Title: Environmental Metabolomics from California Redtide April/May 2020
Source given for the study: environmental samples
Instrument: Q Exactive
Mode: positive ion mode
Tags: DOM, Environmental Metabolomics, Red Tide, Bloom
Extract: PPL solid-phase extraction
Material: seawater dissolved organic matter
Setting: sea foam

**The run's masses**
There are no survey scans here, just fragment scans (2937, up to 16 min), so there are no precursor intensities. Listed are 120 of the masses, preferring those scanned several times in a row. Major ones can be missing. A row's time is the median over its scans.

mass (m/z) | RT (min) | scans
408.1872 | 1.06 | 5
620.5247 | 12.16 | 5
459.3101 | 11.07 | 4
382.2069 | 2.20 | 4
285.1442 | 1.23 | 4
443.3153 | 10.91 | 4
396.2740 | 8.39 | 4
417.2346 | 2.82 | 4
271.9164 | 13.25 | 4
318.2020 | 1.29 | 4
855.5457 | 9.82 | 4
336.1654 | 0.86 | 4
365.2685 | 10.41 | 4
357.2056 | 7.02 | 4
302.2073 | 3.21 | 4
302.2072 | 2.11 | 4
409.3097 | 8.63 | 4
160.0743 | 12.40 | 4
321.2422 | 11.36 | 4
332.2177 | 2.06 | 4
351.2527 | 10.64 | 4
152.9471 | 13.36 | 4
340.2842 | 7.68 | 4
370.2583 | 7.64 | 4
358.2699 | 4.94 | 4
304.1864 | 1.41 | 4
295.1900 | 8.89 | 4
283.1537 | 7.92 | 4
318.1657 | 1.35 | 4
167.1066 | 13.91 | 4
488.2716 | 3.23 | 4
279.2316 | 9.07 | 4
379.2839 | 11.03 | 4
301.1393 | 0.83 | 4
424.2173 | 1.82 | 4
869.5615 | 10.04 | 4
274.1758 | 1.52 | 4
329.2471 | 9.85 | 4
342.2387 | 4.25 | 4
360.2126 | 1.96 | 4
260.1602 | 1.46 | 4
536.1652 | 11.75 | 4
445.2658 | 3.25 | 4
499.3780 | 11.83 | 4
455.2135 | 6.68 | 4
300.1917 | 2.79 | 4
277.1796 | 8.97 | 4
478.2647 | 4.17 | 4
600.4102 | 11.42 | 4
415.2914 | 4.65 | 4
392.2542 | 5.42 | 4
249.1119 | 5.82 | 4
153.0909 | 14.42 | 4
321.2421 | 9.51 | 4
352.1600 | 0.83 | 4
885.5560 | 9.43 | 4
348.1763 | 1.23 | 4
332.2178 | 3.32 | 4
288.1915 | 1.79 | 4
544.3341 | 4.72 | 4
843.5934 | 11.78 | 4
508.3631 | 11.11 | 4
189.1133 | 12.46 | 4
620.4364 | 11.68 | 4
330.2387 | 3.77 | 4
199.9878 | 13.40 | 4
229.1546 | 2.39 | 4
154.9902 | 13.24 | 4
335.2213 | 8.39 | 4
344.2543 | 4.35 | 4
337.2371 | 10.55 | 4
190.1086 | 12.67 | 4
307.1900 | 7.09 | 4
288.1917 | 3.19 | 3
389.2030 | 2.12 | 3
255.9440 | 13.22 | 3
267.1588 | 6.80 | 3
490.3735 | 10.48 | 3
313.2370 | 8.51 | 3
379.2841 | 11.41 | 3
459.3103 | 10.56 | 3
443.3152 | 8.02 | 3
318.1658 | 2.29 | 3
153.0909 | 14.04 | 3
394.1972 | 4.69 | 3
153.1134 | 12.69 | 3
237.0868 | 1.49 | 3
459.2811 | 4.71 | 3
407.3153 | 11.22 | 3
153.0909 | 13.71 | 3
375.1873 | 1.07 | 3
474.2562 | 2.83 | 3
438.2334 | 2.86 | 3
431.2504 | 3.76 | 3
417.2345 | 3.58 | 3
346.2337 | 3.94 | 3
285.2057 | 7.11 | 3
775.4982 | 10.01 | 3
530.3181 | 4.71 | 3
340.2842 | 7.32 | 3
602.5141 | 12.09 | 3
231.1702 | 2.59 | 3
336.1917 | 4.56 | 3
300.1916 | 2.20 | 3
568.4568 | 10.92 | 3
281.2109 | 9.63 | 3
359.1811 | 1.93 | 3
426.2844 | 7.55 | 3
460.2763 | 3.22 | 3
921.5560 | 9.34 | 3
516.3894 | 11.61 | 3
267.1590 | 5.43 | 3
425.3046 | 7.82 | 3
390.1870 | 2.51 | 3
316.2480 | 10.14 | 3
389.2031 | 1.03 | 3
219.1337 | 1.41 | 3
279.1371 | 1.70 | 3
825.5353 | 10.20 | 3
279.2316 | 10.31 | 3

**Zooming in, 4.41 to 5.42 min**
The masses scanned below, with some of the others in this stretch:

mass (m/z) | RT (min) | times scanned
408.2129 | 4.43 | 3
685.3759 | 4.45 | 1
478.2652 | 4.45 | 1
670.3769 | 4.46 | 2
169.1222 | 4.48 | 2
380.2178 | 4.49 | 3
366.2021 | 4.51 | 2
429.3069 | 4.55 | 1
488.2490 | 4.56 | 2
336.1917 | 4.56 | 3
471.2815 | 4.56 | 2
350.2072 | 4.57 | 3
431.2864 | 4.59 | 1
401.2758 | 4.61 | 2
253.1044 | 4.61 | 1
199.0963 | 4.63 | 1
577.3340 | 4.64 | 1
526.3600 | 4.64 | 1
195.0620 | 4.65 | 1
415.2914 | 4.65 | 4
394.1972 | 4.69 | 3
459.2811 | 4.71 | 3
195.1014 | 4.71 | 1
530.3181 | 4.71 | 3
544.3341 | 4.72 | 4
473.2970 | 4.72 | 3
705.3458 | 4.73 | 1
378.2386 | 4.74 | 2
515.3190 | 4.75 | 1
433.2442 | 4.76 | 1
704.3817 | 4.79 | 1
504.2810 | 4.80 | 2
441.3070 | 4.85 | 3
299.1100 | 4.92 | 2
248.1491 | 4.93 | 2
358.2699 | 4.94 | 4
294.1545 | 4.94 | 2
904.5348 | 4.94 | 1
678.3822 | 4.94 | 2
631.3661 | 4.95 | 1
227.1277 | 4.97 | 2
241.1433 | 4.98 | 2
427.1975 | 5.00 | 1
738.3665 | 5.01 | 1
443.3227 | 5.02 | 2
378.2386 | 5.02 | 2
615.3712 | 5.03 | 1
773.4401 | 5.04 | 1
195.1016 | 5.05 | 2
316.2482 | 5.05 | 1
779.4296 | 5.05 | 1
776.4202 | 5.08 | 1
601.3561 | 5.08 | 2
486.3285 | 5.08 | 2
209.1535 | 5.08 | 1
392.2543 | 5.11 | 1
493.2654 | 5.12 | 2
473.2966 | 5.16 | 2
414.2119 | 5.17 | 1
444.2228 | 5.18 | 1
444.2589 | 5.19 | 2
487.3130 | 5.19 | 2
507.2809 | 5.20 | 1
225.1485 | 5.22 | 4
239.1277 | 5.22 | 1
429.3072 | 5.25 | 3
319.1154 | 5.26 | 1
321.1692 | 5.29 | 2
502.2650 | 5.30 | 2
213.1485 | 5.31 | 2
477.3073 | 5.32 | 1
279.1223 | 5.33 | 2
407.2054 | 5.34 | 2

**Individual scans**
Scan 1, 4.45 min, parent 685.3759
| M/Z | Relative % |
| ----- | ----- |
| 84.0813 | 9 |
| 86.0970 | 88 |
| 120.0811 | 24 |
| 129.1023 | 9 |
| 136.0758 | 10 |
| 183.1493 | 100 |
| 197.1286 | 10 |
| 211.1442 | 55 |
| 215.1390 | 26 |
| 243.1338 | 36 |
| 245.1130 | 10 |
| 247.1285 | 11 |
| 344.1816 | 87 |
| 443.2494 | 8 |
Ion formula probably C31H53N6O11+. Estimated probability 0.59.
Possible structures for C31H52N6O11 [M+H]+ (probability):
CCC(C)C(NC(=O)C(N)CCC(=O)O)C(=O)NC(CC(=O)O)C(=O)NC(CC(C)C)C(=O)N1CCCC1C(=O)NC(C(=O)O)C(C)C: 7%
CCC(C)C(NC(=O)C(N)CC(=O)O)C(=O)NC(C(=O)NC(C(=O)N1CCCC1C(=O)NC(CC(=O)O)C(=O)O)C(C)CC)C(C)CC: 4%
CCC(C)C(NC(=O)C1CCCN1C(=O)C(CCC(=O)O)NC(=O)C(N)C(C)C)C(=O)NC(CC(=O)O)C(=O)NC(CC(C)C)C(=O)O (in silico): 3%
other: 86%
Annotated peaks:
344.1816: C15H26N3O6+
247.1285: C10H19N2O5+
245.1130: C10H17N2O5+
243.1338: C11H19N2O4+
215.1390: C10H19N2O3+
211.1442: C11H19N2O2+
197.1286: C10H17N2O2+
183.1493: C10H19N2O+
136.0758: C8H10NO+
129.1023: C6H13N2O+
120.0811: C8H10N+
86.0970: C5H12N+
84.0813: C5H10N+

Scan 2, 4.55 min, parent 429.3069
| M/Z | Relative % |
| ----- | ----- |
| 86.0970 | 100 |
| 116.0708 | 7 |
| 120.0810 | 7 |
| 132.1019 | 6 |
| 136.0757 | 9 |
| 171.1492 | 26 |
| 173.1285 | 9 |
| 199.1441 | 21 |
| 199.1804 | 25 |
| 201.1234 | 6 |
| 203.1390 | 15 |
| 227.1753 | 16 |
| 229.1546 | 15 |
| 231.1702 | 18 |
C21H41N4O5+; most likely C21H40N4O5 as [M+H]+. No structure assigned. Estimated probability 0.90.
Annotated peaks:
231.1702: C11H23N2O3+
229.1546: C11H21N2O3+
227.1753: C12H23N2O2+
203.1390: C9H19N2O3+
201.1234: C9H17N2O3+
199.1804: C11H23N2O+
199.1441: C10H19N2O2+
173.1285: C8H17N2O2+
171.1492: C9H19N2O+
136.0757: C8H10NO+
132.1019: C6H14NO2+
120.0810: C8H10N+
116.0708: C5H10NO2+
86.0970: C5H12N+

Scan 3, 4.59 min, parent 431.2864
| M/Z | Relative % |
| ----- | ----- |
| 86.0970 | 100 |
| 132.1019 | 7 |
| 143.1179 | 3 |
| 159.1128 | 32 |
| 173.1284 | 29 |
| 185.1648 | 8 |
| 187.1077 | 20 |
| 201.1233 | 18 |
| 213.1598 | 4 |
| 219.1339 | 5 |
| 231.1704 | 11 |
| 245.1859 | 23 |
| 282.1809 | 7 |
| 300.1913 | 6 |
C20H39N4O6+; most likely C20H38N4O6 as [M+H]+. No structure assigned. Estimated probability 0.94.
Annotated peaks:
300.1913: C14H26N3O4+
282.1809: C14H24N3O3+
245.1859: C12H25N2O3+
231.1704: C11H23N2O3+
219.1339: C9H19N2O4+
201.1233: C9H17N2O3+
187.1077: C8H15N2O3+
185.1648: C10H21N2O+
173.1284: C8H17N2O2+
159.1128: C7H15N2O2+
132.1019: C6H14NO2+
86.0970: C5H12N+

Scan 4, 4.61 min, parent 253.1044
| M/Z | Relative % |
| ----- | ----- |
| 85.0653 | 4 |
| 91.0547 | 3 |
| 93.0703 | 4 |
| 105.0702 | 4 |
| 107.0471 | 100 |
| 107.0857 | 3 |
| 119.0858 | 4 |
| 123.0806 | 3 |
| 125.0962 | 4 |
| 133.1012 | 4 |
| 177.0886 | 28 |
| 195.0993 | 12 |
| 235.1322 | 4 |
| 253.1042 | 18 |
The ion is C11H18NaO5+. This ion alone may not settle the call. Estimated probability 0.94.
Annotated peaks:
253.1042: C11H18NaO5+ (precursor)
195.0993: C9H16NaO3+ (loss of C2H2O2)
177.0886: C9H14NaO2+ (loss of C2H4O3)
107.0471: C5H8NaO+
93.0703: C7H9+

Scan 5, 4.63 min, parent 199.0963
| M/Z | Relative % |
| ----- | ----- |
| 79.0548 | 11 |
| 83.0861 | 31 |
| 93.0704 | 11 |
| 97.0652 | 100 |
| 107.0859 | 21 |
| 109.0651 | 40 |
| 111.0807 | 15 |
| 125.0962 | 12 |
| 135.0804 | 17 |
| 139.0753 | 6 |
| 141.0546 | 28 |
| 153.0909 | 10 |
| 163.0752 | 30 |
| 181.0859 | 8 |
The ion is C10H15O4+. Estimated probability 1.00.
Annotated peaks:
181.0859: C10H13O3+ (loss of H2O)
163.0752: C10H11O2+ (loss of 2 H2O)
153.0909: C9H13O2+ (loss of CH2O2)
141.0546: C7H9O3+ (loss of C3H6O)
139.0753: C8H11O2+ (loss of C2H4O2)
135.0804: C9H11O+ (loss of CH2O2 + H2O)
125.0962: C8H13O+ (loss of C2H2O3)
111.0807: C7H11O+ (loss of C3H4O3)
109.0651: C7H9O+ (loss of C3H6O3)
107.0859: C8H11+ (loss of C2H4O4)
97.0652: C6H9O+
93.0704: C7H9+
83.0861: C6H11+
79.0548: C6H7+

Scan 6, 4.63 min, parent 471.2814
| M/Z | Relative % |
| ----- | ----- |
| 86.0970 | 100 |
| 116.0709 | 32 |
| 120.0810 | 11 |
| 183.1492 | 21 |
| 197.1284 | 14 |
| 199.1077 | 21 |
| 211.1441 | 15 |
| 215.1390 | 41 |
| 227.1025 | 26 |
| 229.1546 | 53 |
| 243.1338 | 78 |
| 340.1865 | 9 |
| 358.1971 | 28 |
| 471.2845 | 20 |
C22H39N4O7+; most likely C22H38N4O7 as [M+H]+. No structure assigned. Estimated probability 0.93.
Annotated peaks:
471.2845: C22H39N4O7+ (precursor)
358.1971: C16H28N3O6+
340.1865: C16H26N3O5+
243.1338: C11H19N2O4+
229.1546: C11H21N2O3+
227.1025: C10H15N2O4+
215.1390: C10H19N2O3+
211.1441: C11H19N2O2+
199.1077: C9H15N2O3+
197.1284: C10H17N2O2+
183.1492: C10H19N2O+
120.0810: C8H10N+
116.0709: C5H10NO2+
86.0970: C5H12N+

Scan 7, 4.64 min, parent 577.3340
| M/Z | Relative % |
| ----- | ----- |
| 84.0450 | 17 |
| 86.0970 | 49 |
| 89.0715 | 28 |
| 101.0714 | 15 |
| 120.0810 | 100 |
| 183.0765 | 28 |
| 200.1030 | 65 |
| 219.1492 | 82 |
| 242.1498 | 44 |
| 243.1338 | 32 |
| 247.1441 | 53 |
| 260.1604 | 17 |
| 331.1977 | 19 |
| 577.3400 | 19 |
C28H45N6O7+; most likely C28H44N6O7 as [M+H]+. No structure assigned. Estimated probability 0.99. Class: Carboxylic acids and derivatives.
Annotated peaks:
577.3400: C28H45N6O7+ (precursor)
331.1977: C14H27N4O5+
260.1604: C11H22N3O4+
247.1441: C14H19N2O2+
243.1338: C11H19N2O4+
242.1498: C11H20N3O3+
219.1492: C13H19N2O+
200.1030: C8H14N3O3+
183.0765: C8H11N2O3+
120.0810: C8H10N+
101.0714: C4H9N2O+
89.0715: C3H9N2O+
86.0970: C5H12N+
84.0450: C4H6NO+

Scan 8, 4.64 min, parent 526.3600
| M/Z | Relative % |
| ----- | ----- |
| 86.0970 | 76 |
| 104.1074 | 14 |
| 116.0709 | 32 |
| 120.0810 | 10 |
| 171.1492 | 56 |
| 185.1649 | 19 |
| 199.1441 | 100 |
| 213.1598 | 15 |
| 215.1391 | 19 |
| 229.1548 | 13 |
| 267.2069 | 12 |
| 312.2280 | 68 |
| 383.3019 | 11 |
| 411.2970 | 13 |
C26H48N5O6+; most likely C26H47N5O6 as [M+H]+. No structure assigned. Estimated probability 0.95.
Possible structures for C26H47N5O6 [M+H]+ (probability):
CC(C)CC(NC(=O)C(NC(=O)C(N)C(C)C)C(C)C)C(=O)NC(C(=O)N1CCCC1C(=O)O)C(C)C (in silico): 11%
CCC(C)C(NC(=O)C(NC(=O)C(N)C(C)C)C(C)C)C(=O)NC(C(=O)N1CCCC1C(=O)O)C(C)C (in silico): 5%
other: 84%
Annotated peaks:
411.2970: C21H39N4O4+
383.3019: C20H39N4O3+
312.2280: C16H30N3O3+
267.2069: C15H27N2O2+
229.1548: C11H21N2O3+
215.1391: C10H19N2O3+
213.1598: C11H21N2O2+
199.1441: C10H19N2O2+
185.1649: C10H21N2O+
171.1492: C9H19N2O+
120.0810: C8H10N+
116.0709: C5H10NO2+
104.1074: C5H14NO+
86.0970: C5H12N+

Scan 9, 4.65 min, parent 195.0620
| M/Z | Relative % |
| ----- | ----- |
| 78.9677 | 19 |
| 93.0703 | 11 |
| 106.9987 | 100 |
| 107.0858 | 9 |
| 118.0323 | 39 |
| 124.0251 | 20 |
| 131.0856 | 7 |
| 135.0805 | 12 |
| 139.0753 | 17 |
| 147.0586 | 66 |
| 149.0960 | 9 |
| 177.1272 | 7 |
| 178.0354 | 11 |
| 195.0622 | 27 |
C6H15N2OS2+; most likely C6H14N2OS2 as [M+H]+. No structure assigned. Estimated probability 0.94.
Possible structures for C6H14N2OS2 [M+H]+ (probability):
CSSCCNC(=O)CCN (in silico): 21%
other: 79%
Annotated peaks:
195.0622: C6H15N2OS2+ (precursor)
178.0354: C6H12NOS2+ (loss of NH3)
147.0586: C5H11N2OS+ (loss of CH4S)
124.0251: C3H10NS2+ (loss of C3H5NO)
118.0323: C4H8NOS+ (loss of C2H7NS)
106.9987: C3H7S2+ (loss of C3H8N2O)
78.9677: CH3S2+

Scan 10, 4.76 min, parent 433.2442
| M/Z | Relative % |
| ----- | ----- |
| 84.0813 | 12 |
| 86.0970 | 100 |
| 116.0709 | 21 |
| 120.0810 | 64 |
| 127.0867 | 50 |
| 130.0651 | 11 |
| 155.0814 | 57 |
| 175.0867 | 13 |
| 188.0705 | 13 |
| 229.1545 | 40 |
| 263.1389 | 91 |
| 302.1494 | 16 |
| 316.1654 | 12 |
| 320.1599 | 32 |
C22H33N4O5+; most likely C22H32N4O5 as [M+H]+. No structure assigned. Estimated probability 0.99. Class: Polypeptides.
Annotated peaks:
320.1599: C16H22N3O4+
316.1654: C17H22N3O3+
302.1494: C16H20N3O3+
263.1389: C14H19N2O3+
229.1545: C11H21N2O3+
188.0705: C11H10NO2+
175.0867: C10H11N2O+
155.0814: C7H11N2O2+
130.0651: C9H8N+
127.0867: C6H11N2O+
120.0810: C8H10N+
116.0709: C5H10NO2+
86.0970: C5H12N+
84.0813: C5H10N+

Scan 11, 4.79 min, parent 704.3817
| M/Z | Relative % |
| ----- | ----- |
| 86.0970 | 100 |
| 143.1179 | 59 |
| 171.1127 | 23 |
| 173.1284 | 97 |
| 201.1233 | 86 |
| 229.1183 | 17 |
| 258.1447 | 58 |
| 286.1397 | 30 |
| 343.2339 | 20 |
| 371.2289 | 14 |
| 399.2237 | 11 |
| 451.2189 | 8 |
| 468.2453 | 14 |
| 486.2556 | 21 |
C30H54N7O12+; most likely C30H53N7O12 as [M+H]+. No structure assigned. Estimated probability 0.99. Class: Polypeptides.
Annotated peaks:
343.2339: C16H31N4O4+
286.1397: C12H20N3O5+
258.1447: C11H20N3O4+
229.1183: C10H17N2O4+
201.1233: C9H17N2O3+
173.1284: C8H17N2O2+
171.1127: C8H15N2O2+
143.1179: C7H15N2O+
86.0970: C5H12N+

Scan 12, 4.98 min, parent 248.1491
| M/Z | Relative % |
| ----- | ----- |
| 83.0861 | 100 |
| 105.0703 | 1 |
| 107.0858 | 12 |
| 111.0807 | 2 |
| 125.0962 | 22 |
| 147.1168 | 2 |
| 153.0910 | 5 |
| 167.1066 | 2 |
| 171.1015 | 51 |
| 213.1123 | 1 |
C11H22NO5+; most likely C11H18O5 as [M+NH4]+. No structure assigned. Estimated probability 0.91.
Annotated peaks:
171.1015: C9H15O3+ (loss of C2H7NO2)
153.0910: C9H13O2+
125.0962: C8H13O+
107.0858: C8H11+
83.0861: C6H11+

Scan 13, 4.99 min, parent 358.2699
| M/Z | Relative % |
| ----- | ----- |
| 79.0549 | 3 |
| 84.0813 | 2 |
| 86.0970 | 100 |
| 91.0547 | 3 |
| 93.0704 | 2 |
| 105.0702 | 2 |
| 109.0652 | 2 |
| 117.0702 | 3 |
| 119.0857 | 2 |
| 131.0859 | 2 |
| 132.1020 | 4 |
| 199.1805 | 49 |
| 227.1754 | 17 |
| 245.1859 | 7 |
C18H36N3O4+; most likely C18H35N3O4 as [M+H]+. No structure assigned. Estimated probability 0.95.
Possible structures for C18H35N3O4 [M+H]+ (probability):
Leu-leu-leu, CC(C)CC(N)C(=O)NC(CC(C)C)C(=O)NC(CC(C)C)C(=O)O: 15%
Ile-Ile-Ile, CCC(C)C(N)C(=O)NC(C(=O)NC(C(=O)O)C(C)CC)C(C)CC: 4%
other: 81%
Annotated peaks:
245.1859: C12H25N2O3+
227.1754: C12H23N2O2+
199.1805: C11H23N2O+
86.0970: C5H12N+

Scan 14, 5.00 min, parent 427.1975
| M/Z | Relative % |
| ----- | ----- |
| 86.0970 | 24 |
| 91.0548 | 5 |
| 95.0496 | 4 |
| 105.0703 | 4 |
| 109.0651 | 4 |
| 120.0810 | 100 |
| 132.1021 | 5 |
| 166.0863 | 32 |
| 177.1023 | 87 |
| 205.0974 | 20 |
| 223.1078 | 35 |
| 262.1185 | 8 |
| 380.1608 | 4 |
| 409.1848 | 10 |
C22H27N4O5+; most likely C22H26N4O5 as [M+H]+. No structure assigned. Estimated probability 0.97. Class: Carboxylic acids and derivatives.
Possible structures for C22H26N4O5 [M+H]+ (probability):
PheGlyGlyPhe, NC(Cc1ccccc1)C(=O)NCC(=O)NCC(=O)NC(Cc1ccccc1)C(=O)O: 12%
NCC(=O)NC(Cc1ccccc1)C(=O)NCC(=O)NC(Cc1ccccc1)C(=O)O (in silico): 9%
NC(Cc1ccccc1)C(=O)NCC(=O)NC(Cc1ccccc1)C(=O)NCC(=O)O: 3%
NCC(=O)NC(Cc1ccccc1)C(=O)OC(=O)C(Cc1ccccc1)NC(=O)CN (in silico): 3%
other: 73%
Annotated peaks:
262.1185: C13H16N3O3+
223.1078: C11H15N2O3+
205.0974: C11H13N2O2+
177.1023: C10H13N2O+
166.0863: C9H12NO2+
132.1021: C6H14NO2+
120.0810: C8H10N+
95.0496: C6H7O+
91.0548: C7H7+
86.0970: C5H12N+

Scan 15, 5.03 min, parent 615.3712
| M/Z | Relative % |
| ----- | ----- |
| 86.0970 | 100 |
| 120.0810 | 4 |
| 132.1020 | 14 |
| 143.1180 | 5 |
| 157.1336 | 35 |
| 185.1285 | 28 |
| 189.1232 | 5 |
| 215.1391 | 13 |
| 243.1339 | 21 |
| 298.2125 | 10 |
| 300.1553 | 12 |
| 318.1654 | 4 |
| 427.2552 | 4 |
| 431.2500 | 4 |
C28H51N6O9+; most likely C28H50N6O9 as [M+H]+. No structure assigned. Estimated probability 0.99.
Annotated peaks:
431.2500: C19H35N4O7+
427.2552: C20H35N4O6+
318.1654: C13H24N3O6+
300.1553: C13H22N3O5+
298.2125: C15H28N3O3+
243.1339: C11H19N2O4+
215.1391: C10H19N2O3+
189.1232: C8H17N2O3+
185.1285: C9H17N2O2+
157.1336: C8H17N2O+
143.1180: C7H15N2O+
132.1020: C6H14NO2+
120.0810: C8H10N+
86.0970: C5H12N+

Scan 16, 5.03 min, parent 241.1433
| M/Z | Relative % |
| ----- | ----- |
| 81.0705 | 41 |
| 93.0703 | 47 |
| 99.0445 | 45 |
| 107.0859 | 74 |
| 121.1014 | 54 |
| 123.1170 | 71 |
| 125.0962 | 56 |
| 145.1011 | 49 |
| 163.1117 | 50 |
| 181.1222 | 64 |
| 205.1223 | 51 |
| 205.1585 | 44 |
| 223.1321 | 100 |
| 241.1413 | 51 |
Mass differences fit H2O to 223.1321, 2 H2O to 205.1223, C2H4O2 to 181.1222. Small ions: 163.1117 C11H15O+, 125.0962 C8H13O+, 123.1170 C9H15+, 107.0859 C8H11+, 99.0445 C5H7O2+, 93.0703 C7H9+, 81.0705 C6H9+.

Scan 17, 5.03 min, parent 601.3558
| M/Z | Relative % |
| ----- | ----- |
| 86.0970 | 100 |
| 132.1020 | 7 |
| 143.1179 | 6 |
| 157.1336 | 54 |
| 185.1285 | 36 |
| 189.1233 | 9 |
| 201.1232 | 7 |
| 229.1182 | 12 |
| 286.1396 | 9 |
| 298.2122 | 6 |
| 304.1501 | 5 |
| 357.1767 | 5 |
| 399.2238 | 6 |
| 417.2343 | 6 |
C27H49N6O9+; most likely C27H48N6O9 as [M+H]+. No structure assigned. Estimated probability 0.93. Class: Carboxylic acids and derivatives.
Annotated peaks:
417.2343: C18H33N4O7+
399.2238: C18H31N4O6+
357.1767: C15H25N4O6+
304.1501: C12H22N3O6+
298.2122: C15H28N3O3+
286.1396: C12H20N3O5+
229.1182: C10H17N2O4+
201.1232: C9H17N2O3+
189.1233: C8H17N2O3+
185.1285: C9H17N2O2+
157.1336: C8H17N2O+
143.1179: C7H15N2O+
132.1020: C6H14NO2+
86.0970: C5H12N+

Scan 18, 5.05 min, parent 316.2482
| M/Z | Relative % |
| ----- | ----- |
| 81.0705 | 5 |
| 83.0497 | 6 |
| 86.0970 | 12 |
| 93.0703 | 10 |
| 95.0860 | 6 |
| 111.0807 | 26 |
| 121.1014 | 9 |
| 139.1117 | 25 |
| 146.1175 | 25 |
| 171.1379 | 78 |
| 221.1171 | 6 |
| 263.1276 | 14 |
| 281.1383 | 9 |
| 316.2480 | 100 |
Ion formula probably C17H34NO4+. Estimated probability 0.86.
Annotated peaks:
316.2480: C17H34NO4+ (precursor)
171.1379: C10H19O2+
146.1175: C7H16NO2+
139.1117: C9H15O+
111.0807: C7H11O+
95.0860: C7H11+
93.0703: C7H9+
86.0970: C5H12N+
83.0497: C5H7O+
81.0705: C6H9+

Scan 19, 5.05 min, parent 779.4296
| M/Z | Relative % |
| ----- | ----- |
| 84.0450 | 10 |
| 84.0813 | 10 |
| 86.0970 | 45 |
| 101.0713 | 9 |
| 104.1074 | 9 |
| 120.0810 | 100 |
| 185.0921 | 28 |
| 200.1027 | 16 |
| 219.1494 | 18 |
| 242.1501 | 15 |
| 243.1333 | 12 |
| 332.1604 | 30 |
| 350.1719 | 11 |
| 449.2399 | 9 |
Small ions: 120.0810 C8H10N+, 104.1074 C5H14NO+, 101.0713 C4H9N2O+, 86.0970 C5H12N+, 84.0813 C5H10N+, 84.0450 C4H6NO+.

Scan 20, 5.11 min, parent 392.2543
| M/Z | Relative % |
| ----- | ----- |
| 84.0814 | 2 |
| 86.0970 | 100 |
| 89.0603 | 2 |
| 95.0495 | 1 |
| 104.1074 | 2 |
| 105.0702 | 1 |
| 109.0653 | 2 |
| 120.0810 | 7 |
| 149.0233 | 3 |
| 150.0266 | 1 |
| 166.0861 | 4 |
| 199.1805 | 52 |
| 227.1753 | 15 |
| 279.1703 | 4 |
[M+H]+ of C21H33N3O4; a weak lead is Leu-Leu-Phe, CC(C)CC(N)C(=O)NC(CC(C)C)C(=O)NC(Cc1ccccc1)C(=O)O or something close to it. Estimated probability 0.52. Class: Polypeptides.
Possible structures for C21H33N3O4 [M+H]+ (probability):
Leu-Leu-Phe, CC(C)CC(N)C(=O)NC(CC(C)C)C(=O)NC(Cc1ccccc1)C(=O)O: 21%
Ile-Leu-Phe, CCC(C)C(N)C(=O)NC(CC(C)C)C(=O)NC(Cc1ccccc1)C(=O)O: 5%
Leu-Ile-Phe, CCC(C)C(NC(=O)C(N)CC(C)C)C(=O)NC(Cc1ccccc1)C(=O)O: 5%
Ile-Ile-Phe, CCC(C)C(N)C(=O)NC(C(=O)NC(Cc1ccccc1)C(=O)O)C(C)CC: 4%
other: 65%
Annotated peaks:
227.1753: C12H23N2O2+
199.1805: C11H23N2O+
120.0810: C8H10N+
86.0970: C5H12N+

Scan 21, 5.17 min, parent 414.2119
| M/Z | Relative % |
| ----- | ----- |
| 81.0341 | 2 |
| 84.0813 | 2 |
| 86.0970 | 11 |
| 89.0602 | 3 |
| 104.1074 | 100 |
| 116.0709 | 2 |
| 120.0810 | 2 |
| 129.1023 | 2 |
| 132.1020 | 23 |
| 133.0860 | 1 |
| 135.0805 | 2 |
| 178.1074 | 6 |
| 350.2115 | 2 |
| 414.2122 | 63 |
Candidate ion formulas, none certain: C20H32NO8+, score 0.89. Small ions: 132.1020 C6H14NO2+, 104.1074 C5H14NO+, 86.0970 C5H12N+.

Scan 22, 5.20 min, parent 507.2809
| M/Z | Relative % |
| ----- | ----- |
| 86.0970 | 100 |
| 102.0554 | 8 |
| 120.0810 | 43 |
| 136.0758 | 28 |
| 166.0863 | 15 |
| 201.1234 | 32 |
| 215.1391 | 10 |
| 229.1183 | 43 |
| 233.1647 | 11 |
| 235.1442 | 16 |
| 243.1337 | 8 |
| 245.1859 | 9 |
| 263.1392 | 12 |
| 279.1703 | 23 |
C25H39N4O7+; most likely C25H38N4O7 as [M+H]+. No structure assigned. Estimated probability 0.95.
Annotated peaks:
279.1703: C15H23N2O3+
263.1392: C14H19N2O3+
245.1859: C12H25N2O3+
243.1337: C11H19N2O4+
235.1442: C13H19N2O2+
233.1647: C14H21N2O+
229.1183: C10H17N2O4+
215.1391: C10H19N2O3+
201.1234: C9H17N2O3+
166.0863: C9H12NO2+
136.0758: C8H10NO+
120.0810: C8H10N+
102.0554: C4H8NO2+
86.0970: C5H12N+

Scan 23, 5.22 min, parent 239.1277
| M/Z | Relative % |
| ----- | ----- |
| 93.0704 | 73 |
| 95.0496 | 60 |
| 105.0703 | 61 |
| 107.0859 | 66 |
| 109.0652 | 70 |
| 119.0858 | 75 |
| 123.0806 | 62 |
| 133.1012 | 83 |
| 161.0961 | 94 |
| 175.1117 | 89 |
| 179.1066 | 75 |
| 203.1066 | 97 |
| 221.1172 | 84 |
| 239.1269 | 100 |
C13H19O4+; most likely C13H18O4 as [M+H]+. No structure assigned. Estimated probability 0.84.
Annotated peaks:
239.1269: C13H19O4+ (precursor)
221.1172: C13H17O3+ (loss of H2O)
203.1066: C13H15O2+ (loss of 2 H2O)
179.1066: C11H15O2+ (loss of C2H4O2)
175.1117: C12H15O+ (loss of CH2O2 + H2O)
161.0961: C11H13O+ (loss of C2H6O3)
119.0858: C9H11+
109.0652: C7H9O+
107.0859: C8H11+
105.0703: C8H9+
95.0496: C6H7O+
93.0704: C7H9+

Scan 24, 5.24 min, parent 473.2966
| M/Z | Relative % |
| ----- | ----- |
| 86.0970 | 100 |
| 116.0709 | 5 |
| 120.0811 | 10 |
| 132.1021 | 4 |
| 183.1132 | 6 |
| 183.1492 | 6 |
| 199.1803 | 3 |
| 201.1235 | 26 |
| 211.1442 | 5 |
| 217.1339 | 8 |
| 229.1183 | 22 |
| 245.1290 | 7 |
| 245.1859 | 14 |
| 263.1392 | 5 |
C22H41N4O7+; most likely C22H40N4O7 as [M+H]+. No structure assigned. Estimated probability 0.96. Class: Polypeptides.
Annotated peaks:
245.1859: C12H25N2O3+
245.1290: C14H17N2O2+
229.1183: C10H17N2O4+
217.1339: C13H17N2O+
211.1442: C11H19N2O2+
201.1235: C9H17N2O3+
183.1492: C10H19N2O+
183.1132: C9H15N2O2+
132.1021: C6H14NO2+
120.0811: C8H10N+
116.0709: C5H10NO2+
86.0970: C5H12N+

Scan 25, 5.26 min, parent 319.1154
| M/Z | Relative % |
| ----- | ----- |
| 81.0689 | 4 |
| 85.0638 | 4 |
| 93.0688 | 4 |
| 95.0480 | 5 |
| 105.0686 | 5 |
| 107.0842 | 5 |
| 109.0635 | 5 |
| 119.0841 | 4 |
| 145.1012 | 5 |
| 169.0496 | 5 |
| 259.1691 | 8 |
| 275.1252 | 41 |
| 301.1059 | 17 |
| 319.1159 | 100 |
C15H20NaO6+; most likely C15H20O6 as [M+Na]+. No structure assigned. Estimated probability 0.97.
Annotated peaks:
319.1159: C15H20NaO6+ (precursor)
301.1059: C15H18NaO5+ (loss of H2O)
275.1252: C14H20NaO4+ (loss of CO2)
169.0496: C8H9O4+

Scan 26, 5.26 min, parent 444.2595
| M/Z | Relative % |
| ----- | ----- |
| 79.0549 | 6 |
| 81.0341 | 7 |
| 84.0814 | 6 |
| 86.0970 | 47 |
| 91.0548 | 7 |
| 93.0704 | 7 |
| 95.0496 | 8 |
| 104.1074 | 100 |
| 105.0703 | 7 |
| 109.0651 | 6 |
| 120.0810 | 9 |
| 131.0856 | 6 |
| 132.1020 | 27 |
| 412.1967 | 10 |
Candidate ion formulas, none certain: C23H42NO3S2+, score 0.57; C22H38NO8+, score 0.41. Top candidate: [M+H]+ of C23H41NO3S2. If C23H42NO3S2+: assigned ions: 132.1020 C6H14NO2+, 120.0810 C8H10N+, 109.0651 C7H9O+, 105.0703 C8H9+, 104.1074 C5H14NO+, 95.0496 C6H7O+, 93.0704 C7H9+, 91.0548 C7H7+, 86.0970 C5H12N+, 84.0814 C5H10N+, 81.0341 C5H5O+, 79.0549 C6H7+.

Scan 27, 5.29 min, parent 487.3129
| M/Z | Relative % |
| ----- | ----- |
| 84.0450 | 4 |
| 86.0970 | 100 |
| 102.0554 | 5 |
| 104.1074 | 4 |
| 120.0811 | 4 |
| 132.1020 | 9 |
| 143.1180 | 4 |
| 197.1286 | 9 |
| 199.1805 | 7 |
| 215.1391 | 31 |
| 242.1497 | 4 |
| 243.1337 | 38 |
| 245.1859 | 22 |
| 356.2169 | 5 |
C23H43N4O7+; most likely C23H42N4O7 as [M+H]+. No structure assigned. Estimated probability 0.97.
Annotated peaks:
245.1859: C12H25N2O3+
243.1337: C11H19N2O4+
215.1391: C10H19N2O3+
199.1805: C11H23N2O+
197.1286: C10H17N2O2+
132.1020: C6H14NO2+
104.1074: C5H14NO+
102.0554: C4H8NO2+
86.0970: C5H12N+
84.0450: C4H6NO+

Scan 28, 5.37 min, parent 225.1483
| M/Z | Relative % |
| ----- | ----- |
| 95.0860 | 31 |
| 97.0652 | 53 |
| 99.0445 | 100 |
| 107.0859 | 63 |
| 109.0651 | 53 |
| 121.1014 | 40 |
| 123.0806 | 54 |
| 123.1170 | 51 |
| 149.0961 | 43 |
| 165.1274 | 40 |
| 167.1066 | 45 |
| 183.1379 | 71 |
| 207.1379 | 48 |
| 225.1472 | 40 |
C13H21O3+; most likely C13H20O3 as [M+H]+. No structure assigned. Estimated probability 0.82.
Annotated peaks:
225.1472: C13H21O3+ (precursor)
207.1379: C13H19O2+ (loss of H2O)
183.1379: C11H19O2+ (loss of C2H2O)
167.1066: C10H15O2+ (loss of C3H6O)
165.1274: C11H17O+ (loss of C2H4O2)
149.0961: C10H13O+ (loss of C3H8O2)
123.1170: C9H15+
109.0651: C7H9O+
107.0859: C8H11+
99.0445: C5H7O2+
97.0652: C6H9O+
95.0860: C7H11+

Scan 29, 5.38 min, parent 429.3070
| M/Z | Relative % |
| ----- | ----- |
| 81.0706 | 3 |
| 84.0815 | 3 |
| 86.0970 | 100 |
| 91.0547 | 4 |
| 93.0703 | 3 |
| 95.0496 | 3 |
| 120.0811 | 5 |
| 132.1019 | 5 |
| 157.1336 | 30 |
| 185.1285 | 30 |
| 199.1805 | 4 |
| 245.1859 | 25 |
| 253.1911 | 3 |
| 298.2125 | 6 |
C21H41N4O5+; most likely C21H40N4O5 as [M+H]+. No structure assigned. Estimated probability 0.95. Class: Polypeptides.
Annotated peaks:
298.2125: C15H28N3O3+
245.1859: C12H25N2O3+
185.1285: C9H17N2O2+
157.1336: C8H17N2O+
132.1019: C6H14NO2+
120.0811: C8H10N+
86.0970: C5H12N+

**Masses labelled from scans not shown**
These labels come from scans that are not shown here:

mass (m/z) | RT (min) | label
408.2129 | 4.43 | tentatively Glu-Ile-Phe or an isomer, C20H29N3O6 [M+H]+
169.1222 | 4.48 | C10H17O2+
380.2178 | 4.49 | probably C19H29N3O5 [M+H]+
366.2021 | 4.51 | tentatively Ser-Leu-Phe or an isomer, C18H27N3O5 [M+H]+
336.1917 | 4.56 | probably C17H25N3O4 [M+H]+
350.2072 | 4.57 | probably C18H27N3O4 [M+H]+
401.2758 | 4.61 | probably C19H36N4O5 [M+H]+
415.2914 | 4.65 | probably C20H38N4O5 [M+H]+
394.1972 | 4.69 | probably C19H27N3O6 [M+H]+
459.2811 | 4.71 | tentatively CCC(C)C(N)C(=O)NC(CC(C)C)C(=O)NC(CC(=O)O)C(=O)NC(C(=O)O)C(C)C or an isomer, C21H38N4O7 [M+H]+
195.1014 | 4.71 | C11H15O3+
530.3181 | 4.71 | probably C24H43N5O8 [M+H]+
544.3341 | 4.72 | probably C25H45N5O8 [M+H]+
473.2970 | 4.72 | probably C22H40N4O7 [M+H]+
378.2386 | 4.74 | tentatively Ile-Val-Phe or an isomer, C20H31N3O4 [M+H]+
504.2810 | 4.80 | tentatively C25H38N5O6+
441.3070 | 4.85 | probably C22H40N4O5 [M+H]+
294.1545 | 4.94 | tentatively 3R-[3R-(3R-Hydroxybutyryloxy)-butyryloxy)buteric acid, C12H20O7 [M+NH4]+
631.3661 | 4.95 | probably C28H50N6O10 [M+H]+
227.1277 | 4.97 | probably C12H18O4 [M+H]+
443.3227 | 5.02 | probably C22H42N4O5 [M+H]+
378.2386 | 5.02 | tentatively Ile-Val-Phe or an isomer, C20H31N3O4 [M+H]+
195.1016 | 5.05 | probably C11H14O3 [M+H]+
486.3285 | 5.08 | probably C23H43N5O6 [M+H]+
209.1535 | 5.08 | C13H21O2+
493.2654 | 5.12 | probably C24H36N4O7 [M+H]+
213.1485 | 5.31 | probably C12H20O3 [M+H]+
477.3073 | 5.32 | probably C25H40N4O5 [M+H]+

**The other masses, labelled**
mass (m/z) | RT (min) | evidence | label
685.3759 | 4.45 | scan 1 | tentatively C31H53N6O11+
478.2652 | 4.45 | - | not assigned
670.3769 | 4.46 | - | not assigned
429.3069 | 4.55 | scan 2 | probably C21H40N4O5 [M+H]+
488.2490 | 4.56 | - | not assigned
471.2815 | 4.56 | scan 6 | probably C22H38N4O7 [M+H]+
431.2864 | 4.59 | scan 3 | probably C20H38N4O6 [M+H]+
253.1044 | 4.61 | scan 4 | probably C11H18NaO5+
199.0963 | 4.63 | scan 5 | C10H15O4+
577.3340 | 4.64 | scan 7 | probably C28H44N6O7 [M+H]+
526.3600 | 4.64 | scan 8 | probably C26H47N5O6 [M+H]+
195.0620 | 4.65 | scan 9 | probably C6H14N2OS2 [M+H]+
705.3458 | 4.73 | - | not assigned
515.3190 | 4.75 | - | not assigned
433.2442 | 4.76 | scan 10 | probably C22H32N4O5 [M+H]+
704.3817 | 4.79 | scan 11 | probably C30H53N7O12 [M+H]+
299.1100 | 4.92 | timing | probably [M+Na]+ of the molecule that gives 294.1545 (C12H20O7)
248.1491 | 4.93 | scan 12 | probably C11H18O5 [M+NH4]+
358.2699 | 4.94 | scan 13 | probably C18H35N3O4 [M+H]+
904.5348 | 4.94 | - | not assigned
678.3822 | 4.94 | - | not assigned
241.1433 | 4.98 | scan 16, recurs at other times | not assigned (perhaps background, or a peak's tail)
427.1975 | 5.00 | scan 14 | probably C22H26N4O5 [M+H]+
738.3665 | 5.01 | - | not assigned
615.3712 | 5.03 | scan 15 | probably C28H50N6O9 [M+H]+
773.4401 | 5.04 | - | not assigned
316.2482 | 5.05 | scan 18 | tentatively C17H34NO4+
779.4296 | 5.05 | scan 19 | not assigned
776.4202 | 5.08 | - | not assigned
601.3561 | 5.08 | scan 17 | probably C27H48N6O9 [M+H]+
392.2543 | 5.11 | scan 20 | tentatively Leu-Leu-Phe or an isomer, C21H33N3O4 [M+H]+
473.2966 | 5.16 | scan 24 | probably C22H40N4O7 [M+H]+
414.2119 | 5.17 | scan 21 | not assigned
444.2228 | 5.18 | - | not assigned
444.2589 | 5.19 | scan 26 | not assigned
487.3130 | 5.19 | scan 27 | probably C23H42N4O7 [M+H]+
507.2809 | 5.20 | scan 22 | probably C25H38N4O7 [M+H]+
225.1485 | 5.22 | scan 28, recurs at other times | probably C13H20O3 [M+H]+ (perhaps background, or a peak's tail)
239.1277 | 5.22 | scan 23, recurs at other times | probably C13H18O4 [M+H]+ (perhaps background, or a peak's tail)
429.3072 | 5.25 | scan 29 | probably C21H40N4O5 [M+H]+
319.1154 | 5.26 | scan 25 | probably C15H20O6 [M+Na]+
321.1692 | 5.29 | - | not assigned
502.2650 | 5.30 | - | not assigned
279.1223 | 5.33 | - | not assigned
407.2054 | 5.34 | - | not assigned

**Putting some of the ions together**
- At 4.94 min, 2 masses probably come from one molecule, tentatively 3R-[3R-(3R-Hydroxybutyryloxy)-butyryloxy)buteric acid (C12H20O7): 294.1545 [M+NH4]+ and 299.1100 [M+Na]+.